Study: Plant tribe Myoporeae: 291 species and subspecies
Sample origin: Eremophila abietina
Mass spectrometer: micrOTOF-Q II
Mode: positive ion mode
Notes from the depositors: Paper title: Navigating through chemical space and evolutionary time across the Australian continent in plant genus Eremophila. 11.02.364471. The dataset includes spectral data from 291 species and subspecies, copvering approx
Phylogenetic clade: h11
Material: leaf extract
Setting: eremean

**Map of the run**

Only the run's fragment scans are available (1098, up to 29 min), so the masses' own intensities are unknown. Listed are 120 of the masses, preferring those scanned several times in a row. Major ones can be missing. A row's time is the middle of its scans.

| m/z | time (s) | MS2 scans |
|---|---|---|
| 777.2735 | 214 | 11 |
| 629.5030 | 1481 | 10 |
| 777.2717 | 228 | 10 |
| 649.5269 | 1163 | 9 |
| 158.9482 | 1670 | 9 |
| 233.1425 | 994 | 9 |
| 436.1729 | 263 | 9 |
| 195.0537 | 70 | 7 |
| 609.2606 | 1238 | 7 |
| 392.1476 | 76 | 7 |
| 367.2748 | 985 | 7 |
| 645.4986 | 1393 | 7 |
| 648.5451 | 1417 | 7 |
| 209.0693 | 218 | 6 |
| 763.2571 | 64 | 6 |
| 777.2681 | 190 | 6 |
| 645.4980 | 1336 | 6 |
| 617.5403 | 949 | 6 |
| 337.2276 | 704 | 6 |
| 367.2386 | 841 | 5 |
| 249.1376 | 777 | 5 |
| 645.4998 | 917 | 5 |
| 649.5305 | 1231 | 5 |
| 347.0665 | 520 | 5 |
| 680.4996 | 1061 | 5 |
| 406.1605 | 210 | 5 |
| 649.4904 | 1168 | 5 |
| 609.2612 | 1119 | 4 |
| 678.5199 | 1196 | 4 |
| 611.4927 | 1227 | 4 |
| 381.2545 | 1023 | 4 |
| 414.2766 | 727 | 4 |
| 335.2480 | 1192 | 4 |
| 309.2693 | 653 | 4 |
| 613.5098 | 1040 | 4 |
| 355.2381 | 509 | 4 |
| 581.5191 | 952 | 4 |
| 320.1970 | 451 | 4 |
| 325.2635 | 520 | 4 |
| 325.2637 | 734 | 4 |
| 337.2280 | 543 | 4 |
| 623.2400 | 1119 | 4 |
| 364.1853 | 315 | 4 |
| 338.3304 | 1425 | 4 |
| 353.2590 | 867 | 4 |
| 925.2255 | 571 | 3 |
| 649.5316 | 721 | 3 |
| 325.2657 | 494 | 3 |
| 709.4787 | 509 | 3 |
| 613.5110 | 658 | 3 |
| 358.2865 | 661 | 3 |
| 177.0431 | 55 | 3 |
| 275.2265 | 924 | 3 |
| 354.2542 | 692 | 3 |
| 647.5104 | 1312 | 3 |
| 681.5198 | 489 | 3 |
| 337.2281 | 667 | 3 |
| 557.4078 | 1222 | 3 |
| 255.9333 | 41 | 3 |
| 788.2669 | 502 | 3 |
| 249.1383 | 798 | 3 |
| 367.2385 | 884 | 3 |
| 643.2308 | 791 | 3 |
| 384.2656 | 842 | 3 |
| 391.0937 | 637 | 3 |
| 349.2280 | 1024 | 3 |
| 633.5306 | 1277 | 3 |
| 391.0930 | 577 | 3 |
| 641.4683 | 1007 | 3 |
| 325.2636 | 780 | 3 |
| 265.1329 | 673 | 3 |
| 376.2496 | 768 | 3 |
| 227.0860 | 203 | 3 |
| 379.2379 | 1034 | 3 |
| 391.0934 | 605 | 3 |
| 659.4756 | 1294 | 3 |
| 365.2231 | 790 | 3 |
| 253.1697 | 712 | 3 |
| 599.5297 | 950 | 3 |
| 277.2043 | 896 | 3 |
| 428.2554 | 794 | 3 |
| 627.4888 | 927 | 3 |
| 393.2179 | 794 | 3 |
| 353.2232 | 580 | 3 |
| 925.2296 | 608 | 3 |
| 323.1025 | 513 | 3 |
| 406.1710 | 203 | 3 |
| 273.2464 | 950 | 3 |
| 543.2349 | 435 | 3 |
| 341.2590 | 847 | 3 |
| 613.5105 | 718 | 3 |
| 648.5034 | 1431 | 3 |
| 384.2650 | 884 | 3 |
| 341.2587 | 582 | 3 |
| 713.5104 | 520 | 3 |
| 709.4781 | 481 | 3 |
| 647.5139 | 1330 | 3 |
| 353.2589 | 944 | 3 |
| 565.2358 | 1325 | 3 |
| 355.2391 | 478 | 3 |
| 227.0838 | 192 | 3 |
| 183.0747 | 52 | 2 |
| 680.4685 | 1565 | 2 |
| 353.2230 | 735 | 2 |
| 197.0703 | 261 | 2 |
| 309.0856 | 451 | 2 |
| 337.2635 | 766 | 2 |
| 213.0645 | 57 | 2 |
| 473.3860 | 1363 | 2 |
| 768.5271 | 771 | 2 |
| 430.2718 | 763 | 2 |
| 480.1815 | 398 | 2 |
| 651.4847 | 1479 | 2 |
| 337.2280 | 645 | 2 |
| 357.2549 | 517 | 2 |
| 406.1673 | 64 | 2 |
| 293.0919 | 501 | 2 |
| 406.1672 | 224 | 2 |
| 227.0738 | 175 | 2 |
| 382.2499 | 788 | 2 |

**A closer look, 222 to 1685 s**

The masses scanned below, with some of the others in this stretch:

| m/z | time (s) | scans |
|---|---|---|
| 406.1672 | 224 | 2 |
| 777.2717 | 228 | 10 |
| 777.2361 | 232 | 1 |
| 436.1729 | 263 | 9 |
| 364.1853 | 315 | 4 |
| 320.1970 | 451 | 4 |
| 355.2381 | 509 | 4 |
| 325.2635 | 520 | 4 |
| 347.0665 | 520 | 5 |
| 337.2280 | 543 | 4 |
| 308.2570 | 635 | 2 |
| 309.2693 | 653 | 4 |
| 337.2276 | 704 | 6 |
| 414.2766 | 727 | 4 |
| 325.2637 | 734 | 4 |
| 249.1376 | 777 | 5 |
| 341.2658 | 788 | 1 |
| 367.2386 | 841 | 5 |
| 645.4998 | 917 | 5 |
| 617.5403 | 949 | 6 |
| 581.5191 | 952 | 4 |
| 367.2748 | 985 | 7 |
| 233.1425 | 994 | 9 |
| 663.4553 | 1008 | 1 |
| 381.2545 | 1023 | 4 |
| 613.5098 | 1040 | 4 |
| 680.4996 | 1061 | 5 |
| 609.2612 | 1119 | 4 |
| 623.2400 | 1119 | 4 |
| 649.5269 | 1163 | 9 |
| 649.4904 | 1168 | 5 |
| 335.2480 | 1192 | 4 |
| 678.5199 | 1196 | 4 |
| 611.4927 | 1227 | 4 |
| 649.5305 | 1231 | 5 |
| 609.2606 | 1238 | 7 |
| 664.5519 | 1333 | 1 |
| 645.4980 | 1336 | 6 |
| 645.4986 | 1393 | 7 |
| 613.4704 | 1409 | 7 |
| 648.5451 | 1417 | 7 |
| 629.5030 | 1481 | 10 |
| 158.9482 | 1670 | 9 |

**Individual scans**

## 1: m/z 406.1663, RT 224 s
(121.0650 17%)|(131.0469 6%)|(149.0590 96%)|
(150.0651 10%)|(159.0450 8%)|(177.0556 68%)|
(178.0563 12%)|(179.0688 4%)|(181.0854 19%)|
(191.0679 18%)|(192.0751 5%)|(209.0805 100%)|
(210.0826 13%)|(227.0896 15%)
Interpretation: [M+NH4]+ of C17H24O10; a weak lead is Geniposide, COC(=O)C1=COC(OC2OC(CO)C(O)C(O)C2O)C2C(CO)=CCC12 or something close to it. A better scan would help confirm this.
Peaks:
- 121.0650: C8H9O+
- 149.0590: C9H9O2+
- 159.0450: C10H7O2+
- 177.0556: C10H9O3+
- 181.0854: C10H13O3+
- 191.0679: C11H11O3+
- 209.0805: C11H13O4+ (loss of C6H15NO6)
- 227.0896: C11H15O5+ (loss of C6H13NO5)

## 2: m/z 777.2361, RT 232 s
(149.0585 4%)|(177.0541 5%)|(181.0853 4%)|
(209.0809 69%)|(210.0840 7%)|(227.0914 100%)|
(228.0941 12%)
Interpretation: Best ion formula, uncertain: C33H45O21+.
Peaks:
- 149.0585: C9H9O2+
- 177.0541: C10H9O3+
- 209.0809: C11H13O4+
- 227.0914: C11H15O5+

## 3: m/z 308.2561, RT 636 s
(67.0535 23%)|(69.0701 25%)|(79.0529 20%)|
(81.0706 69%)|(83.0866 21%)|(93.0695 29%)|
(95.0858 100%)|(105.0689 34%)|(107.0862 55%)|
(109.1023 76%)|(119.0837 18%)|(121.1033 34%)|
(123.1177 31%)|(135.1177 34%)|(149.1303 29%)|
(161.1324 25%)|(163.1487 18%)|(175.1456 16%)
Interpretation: Best ion formula, uncertain: C19H34NO2+.
Peaks:
- 67.0535: C5H7+
- 69.0701: C5H9+
- 79.0529: C6H7+
- 81.0706: C6H9+
- 83.0866: C6H11+
- 93.0695: C7H9+
- 95.0858: C7H11+
- 105.0689: C8H9+
- 107.0862: C8H11+
- 109.1023: C8H13+ (loss of C11H21NO2)
- 119.0837: C9H11+ (loss of C10H23NO2)
- 135.1177: C10H15+ (loss of C9H19NO2)
- 161.1324: C12H17+ (loss of C7H17NO2)
- 163.1487: C12H19+ (loss of C7H15NO2)

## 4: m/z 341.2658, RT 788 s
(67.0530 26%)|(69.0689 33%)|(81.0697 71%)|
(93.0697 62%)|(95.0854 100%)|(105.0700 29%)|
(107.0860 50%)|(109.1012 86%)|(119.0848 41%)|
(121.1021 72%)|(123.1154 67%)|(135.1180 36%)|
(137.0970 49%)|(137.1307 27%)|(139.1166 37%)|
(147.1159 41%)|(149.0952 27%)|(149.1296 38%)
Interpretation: Best ion formula, uncertain: C20H37O4+. A better scan would help confirm this.
Peaks:
- 67.0530: C5H7+
- 69.0689: C5H9+
- 81.0697: C6H9+
- 93.0697: C7H9+
- 95.0854: C7H11+
- 105.0700: C8H9+
- 107.0860: C8H11+
- 109.1012: C8H13+
- 119.0848: C9H11+
- 135.1180: C10H15+
- 137.0970: C9H13O+
- 137.1307: C10H17+
- 147.1159: C11H15+
- 149.0952: C10H13O+

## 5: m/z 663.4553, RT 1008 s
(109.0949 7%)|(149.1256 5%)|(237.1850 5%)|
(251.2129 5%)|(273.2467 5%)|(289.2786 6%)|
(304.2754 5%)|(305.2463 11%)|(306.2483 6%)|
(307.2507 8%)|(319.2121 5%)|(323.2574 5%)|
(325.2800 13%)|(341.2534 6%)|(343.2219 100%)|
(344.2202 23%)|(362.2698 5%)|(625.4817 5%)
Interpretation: Best ion formula, uncertain: C40H64NaO6+.
Peaks:
- 307.2507: C16H35O5+
- 319.2121: C16H31O6+
- 343.2219: C20H32NaO3+

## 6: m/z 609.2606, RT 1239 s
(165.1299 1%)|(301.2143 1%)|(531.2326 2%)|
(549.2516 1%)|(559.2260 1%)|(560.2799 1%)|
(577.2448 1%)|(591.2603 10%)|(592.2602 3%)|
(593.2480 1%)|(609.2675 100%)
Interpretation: Best ion formula, uncertain: C32H42NaO10+. A better scan would help confirm this.
Peaks:
- 577.2448: C31H38NaO9+ (loss of CH4O)
- 591.2603: C32H40NaO9+ (loss of H2O)
- 609.2675: precursor

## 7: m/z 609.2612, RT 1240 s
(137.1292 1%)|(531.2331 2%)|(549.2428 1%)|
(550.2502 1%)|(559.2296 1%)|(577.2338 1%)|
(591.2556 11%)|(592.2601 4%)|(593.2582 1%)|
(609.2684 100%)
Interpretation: Best ion formula, uncertain: C32H42NaO10+. A better scan would help confirm this.
Peaks:
- 549.2428: C30H38NaO8+ (loss of C2H4O2)
- 577.2338: C31H38NaO9+ (loss of CH4O)
- 591.2556: C32H40NaO9+ (loss of H2O)
- 609.2684: precursor

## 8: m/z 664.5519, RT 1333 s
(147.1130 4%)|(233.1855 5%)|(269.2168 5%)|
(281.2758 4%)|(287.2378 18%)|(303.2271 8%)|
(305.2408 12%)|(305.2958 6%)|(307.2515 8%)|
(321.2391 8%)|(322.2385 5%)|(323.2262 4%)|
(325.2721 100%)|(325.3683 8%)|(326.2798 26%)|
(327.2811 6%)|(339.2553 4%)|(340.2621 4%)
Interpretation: Best ion formula, uncertain: C40H74NO6+.
Peaks:
- 287.2378: C20H31O+
- 321.2391: C20H33O3+
- 322.2385: C19H32NO3+
- 325.2721: C20H37O3+
- 340.2621: C23H34NO+

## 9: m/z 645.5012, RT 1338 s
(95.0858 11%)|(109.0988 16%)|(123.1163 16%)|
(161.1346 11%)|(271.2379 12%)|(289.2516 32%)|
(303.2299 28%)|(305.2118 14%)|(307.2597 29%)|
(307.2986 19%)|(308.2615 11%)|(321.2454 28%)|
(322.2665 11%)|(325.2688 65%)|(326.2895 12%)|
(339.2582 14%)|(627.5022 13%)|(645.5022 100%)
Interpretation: Best ion formula, uncertain: C38H70NaO6+.
Peaks:
- 95.0858: C7H11+
- 321.2454: C20H33O3+
- 325.2688: C18H38NaO3+
- 627.5022: C38H68NaO5+ (loss of H2O)
- 645.5022: precursor
Candidates for C38H70O6 [M+Na]+, with the chance of each:
- CCCCCCC(O)CC=CCCCCCCCC(=O)OCCOC(=O)CCCCCCCC=CCC(O)CCCCCC: 39%
- not listed: 61%

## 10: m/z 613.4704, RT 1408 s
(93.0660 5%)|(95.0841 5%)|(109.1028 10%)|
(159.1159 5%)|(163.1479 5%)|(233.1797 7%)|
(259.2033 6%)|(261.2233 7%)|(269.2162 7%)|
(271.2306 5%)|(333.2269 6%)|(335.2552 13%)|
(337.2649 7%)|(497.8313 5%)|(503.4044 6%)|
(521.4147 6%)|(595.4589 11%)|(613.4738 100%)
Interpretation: Best ion formula, uncertain: C35H65O8+. A better scan would help confirm this.
Peaks:
- 95.0841: C7H11+
- 109.1028: C8H13+
- 159.1159: C12H15+
- 163.1479: C12H19+
- 259.2033: C18H27O+
- 261.2233: C18H29O+
- 333.2269: C17H33O6+
- 335.2552: C21H35O3+
- 503.4044: C32H55O4+
- 521.4147: C32H57O5+ (loss of C3H8O3)
- 595.4589: C35H63O7+ (loss of H2O)
- 613.4738: precursor
Candidates for C35H64O8 [M+H]+, with the chance of each:
- Annomuricin B, CCCCCCCCCCCCC(O)C1CCC(C(O)CCCC(O)C(O)CCCCCC(O)CC2=CC(C)OC2=O)O1: 28%
- not listed: 72%

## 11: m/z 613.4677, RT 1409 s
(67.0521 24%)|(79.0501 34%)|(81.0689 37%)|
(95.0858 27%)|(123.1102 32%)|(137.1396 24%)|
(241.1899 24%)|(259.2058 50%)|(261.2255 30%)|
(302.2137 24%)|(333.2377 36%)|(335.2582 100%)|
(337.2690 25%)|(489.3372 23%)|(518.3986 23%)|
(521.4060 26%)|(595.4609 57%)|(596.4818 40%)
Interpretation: Best ion formula, uncertain: C35H65O8+. A better scan would help confirm this.

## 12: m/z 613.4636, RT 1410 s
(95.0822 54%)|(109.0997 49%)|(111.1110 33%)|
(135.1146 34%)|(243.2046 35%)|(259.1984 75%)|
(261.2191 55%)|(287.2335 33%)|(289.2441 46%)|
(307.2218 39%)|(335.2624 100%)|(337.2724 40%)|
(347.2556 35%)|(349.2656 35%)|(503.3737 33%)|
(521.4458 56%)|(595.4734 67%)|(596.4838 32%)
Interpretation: Best ion formula, uncertain: C35H65O8+. A better scan would help confirm this.

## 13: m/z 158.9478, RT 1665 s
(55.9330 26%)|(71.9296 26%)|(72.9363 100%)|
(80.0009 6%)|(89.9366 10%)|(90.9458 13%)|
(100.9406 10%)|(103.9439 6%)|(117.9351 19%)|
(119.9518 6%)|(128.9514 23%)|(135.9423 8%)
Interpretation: Likely inorganic or metal-containing ion.

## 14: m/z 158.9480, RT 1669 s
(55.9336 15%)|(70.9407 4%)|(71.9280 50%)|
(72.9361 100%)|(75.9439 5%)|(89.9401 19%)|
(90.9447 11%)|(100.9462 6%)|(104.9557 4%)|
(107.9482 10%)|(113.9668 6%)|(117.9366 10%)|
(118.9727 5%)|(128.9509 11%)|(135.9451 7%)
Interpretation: Likely inorganic or metal-containing ion.

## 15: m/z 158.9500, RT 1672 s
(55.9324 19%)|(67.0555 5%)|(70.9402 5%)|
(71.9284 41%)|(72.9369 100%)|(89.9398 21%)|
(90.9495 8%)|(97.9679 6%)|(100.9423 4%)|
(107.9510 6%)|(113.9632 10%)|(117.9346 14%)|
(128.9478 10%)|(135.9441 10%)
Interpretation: Likely inorganic or metal-containing ion.

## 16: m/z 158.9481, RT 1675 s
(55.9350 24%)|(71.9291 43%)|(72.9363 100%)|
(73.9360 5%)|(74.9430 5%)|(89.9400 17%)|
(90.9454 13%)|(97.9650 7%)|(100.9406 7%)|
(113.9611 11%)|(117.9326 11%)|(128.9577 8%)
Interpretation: Likely inorganic or metal-containing ion.

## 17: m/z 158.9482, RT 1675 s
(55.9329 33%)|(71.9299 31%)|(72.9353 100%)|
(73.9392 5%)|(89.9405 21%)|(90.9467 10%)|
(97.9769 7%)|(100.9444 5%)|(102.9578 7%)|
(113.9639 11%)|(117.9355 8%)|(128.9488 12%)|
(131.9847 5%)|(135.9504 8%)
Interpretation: Likely inorganic or metal-containing ion.

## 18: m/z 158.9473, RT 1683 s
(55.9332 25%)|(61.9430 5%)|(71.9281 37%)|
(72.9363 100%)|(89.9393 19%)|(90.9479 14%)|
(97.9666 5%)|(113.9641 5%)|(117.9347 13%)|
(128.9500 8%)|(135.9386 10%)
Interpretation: Likely inorganic or metal-containing ion.

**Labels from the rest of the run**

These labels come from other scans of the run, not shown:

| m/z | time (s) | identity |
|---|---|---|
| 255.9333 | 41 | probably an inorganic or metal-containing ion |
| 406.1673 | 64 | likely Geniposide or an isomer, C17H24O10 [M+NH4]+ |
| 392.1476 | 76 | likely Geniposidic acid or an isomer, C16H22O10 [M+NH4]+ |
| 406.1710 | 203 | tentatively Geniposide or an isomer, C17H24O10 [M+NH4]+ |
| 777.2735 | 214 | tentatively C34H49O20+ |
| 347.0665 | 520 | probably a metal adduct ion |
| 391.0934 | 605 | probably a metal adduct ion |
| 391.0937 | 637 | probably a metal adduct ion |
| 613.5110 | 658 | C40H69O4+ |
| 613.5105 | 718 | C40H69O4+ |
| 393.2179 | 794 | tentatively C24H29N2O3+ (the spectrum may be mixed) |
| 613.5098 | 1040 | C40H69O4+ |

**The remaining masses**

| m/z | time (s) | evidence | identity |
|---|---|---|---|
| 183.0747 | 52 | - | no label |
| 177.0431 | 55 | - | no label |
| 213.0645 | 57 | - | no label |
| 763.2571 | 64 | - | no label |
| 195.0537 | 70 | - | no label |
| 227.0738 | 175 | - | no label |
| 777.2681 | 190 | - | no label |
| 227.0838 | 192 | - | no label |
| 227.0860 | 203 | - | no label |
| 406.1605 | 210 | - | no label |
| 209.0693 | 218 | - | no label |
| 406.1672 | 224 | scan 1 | tentatively Geniposide or an isomer, C17H24O10 [M+NH4]+ |
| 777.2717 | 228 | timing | probably [2M+H]+ of the molecule that gives 406.1672 (tentatively Geniposide or an isomer) |
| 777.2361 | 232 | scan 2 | tentatively C33H45O21+ |
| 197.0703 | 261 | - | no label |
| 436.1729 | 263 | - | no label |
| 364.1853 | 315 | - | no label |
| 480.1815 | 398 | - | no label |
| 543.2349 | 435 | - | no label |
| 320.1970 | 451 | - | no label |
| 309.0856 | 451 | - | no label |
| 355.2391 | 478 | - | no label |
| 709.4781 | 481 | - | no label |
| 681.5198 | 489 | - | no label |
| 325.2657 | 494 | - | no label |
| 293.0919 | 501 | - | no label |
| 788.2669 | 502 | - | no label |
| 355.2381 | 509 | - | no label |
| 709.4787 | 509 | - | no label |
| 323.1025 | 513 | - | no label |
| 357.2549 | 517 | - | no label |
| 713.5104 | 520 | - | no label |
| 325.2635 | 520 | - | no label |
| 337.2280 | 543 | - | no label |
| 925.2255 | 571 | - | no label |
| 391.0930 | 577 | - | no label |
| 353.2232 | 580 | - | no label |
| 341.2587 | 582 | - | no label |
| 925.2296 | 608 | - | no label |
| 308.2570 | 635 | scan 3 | tentatively C19H34NO2+ |
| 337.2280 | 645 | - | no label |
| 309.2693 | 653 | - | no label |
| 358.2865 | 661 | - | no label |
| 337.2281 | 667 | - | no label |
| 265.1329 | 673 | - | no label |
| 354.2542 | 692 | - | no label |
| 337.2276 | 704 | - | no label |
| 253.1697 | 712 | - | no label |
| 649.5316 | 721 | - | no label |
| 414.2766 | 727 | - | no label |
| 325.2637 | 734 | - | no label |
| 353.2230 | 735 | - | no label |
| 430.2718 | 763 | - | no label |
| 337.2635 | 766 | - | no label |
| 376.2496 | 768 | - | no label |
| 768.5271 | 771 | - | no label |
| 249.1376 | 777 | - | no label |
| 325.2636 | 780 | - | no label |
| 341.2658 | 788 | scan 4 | tentatively C20H37O4+ |
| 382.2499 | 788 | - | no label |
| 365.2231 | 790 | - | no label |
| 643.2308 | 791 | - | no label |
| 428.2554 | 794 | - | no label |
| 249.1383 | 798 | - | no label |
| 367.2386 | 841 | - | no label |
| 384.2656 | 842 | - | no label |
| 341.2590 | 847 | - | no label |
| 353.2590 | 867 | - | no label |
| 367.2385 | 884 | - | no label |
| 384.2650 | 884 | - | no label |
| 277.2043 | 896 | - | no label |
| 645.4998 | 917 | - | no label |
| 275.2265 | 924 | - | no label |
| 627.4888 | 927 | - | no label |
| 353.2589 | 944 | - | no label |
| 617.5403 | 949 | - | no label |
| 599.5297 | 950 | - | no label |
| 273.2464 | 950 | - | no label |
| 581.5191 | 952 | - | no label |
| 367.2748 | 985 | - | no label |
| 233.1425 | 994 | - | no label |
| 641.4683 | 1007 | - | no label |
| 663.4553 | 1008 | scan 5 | tentatively C40H64NaO6+ |
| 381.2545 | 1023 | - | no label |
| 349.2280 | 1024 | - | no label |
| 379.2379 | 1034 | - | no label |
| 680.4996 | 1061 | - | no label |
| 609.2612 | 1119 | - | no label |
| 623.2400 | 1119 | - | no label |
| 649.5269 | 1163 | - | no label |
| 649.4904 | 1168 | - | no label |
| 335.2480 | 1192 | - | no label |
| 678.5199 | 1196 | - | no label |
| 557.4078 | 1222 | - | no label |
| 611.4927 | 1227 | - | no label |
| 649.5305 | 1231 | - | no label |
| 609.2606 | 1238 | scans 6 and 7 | tentatively C32H42NaO10+ |
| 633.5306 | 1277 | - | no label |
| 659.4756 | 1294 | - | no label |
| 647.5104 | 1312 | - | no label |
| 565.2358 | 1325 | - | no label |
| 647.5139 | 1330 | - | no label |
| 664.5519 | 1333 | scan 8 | tentatively C40H74NO6+ |
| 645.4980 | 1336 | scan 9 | tentatively C38H70NaO6+ |
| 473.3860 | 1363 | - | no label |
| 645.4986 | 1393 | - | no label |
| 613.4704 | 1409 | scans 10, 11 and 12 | tentatively C35H65O8+ |
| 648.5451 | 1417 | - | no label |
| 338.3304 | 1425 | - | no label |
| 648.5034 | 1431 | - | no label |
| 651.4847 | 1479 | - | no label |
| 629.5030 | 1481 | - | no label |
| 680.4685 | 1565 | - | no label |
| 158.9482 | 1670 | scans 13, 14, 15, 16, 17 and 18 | probably an inorganic or metal-containing ion |

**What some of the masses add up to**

- At 224 s, 2 masses probably come from one molecule, tentatively Geniposide or an isomer (C17H24O10): 406.1672 [M+NH4]+ and 777.2717 [2M+H]+.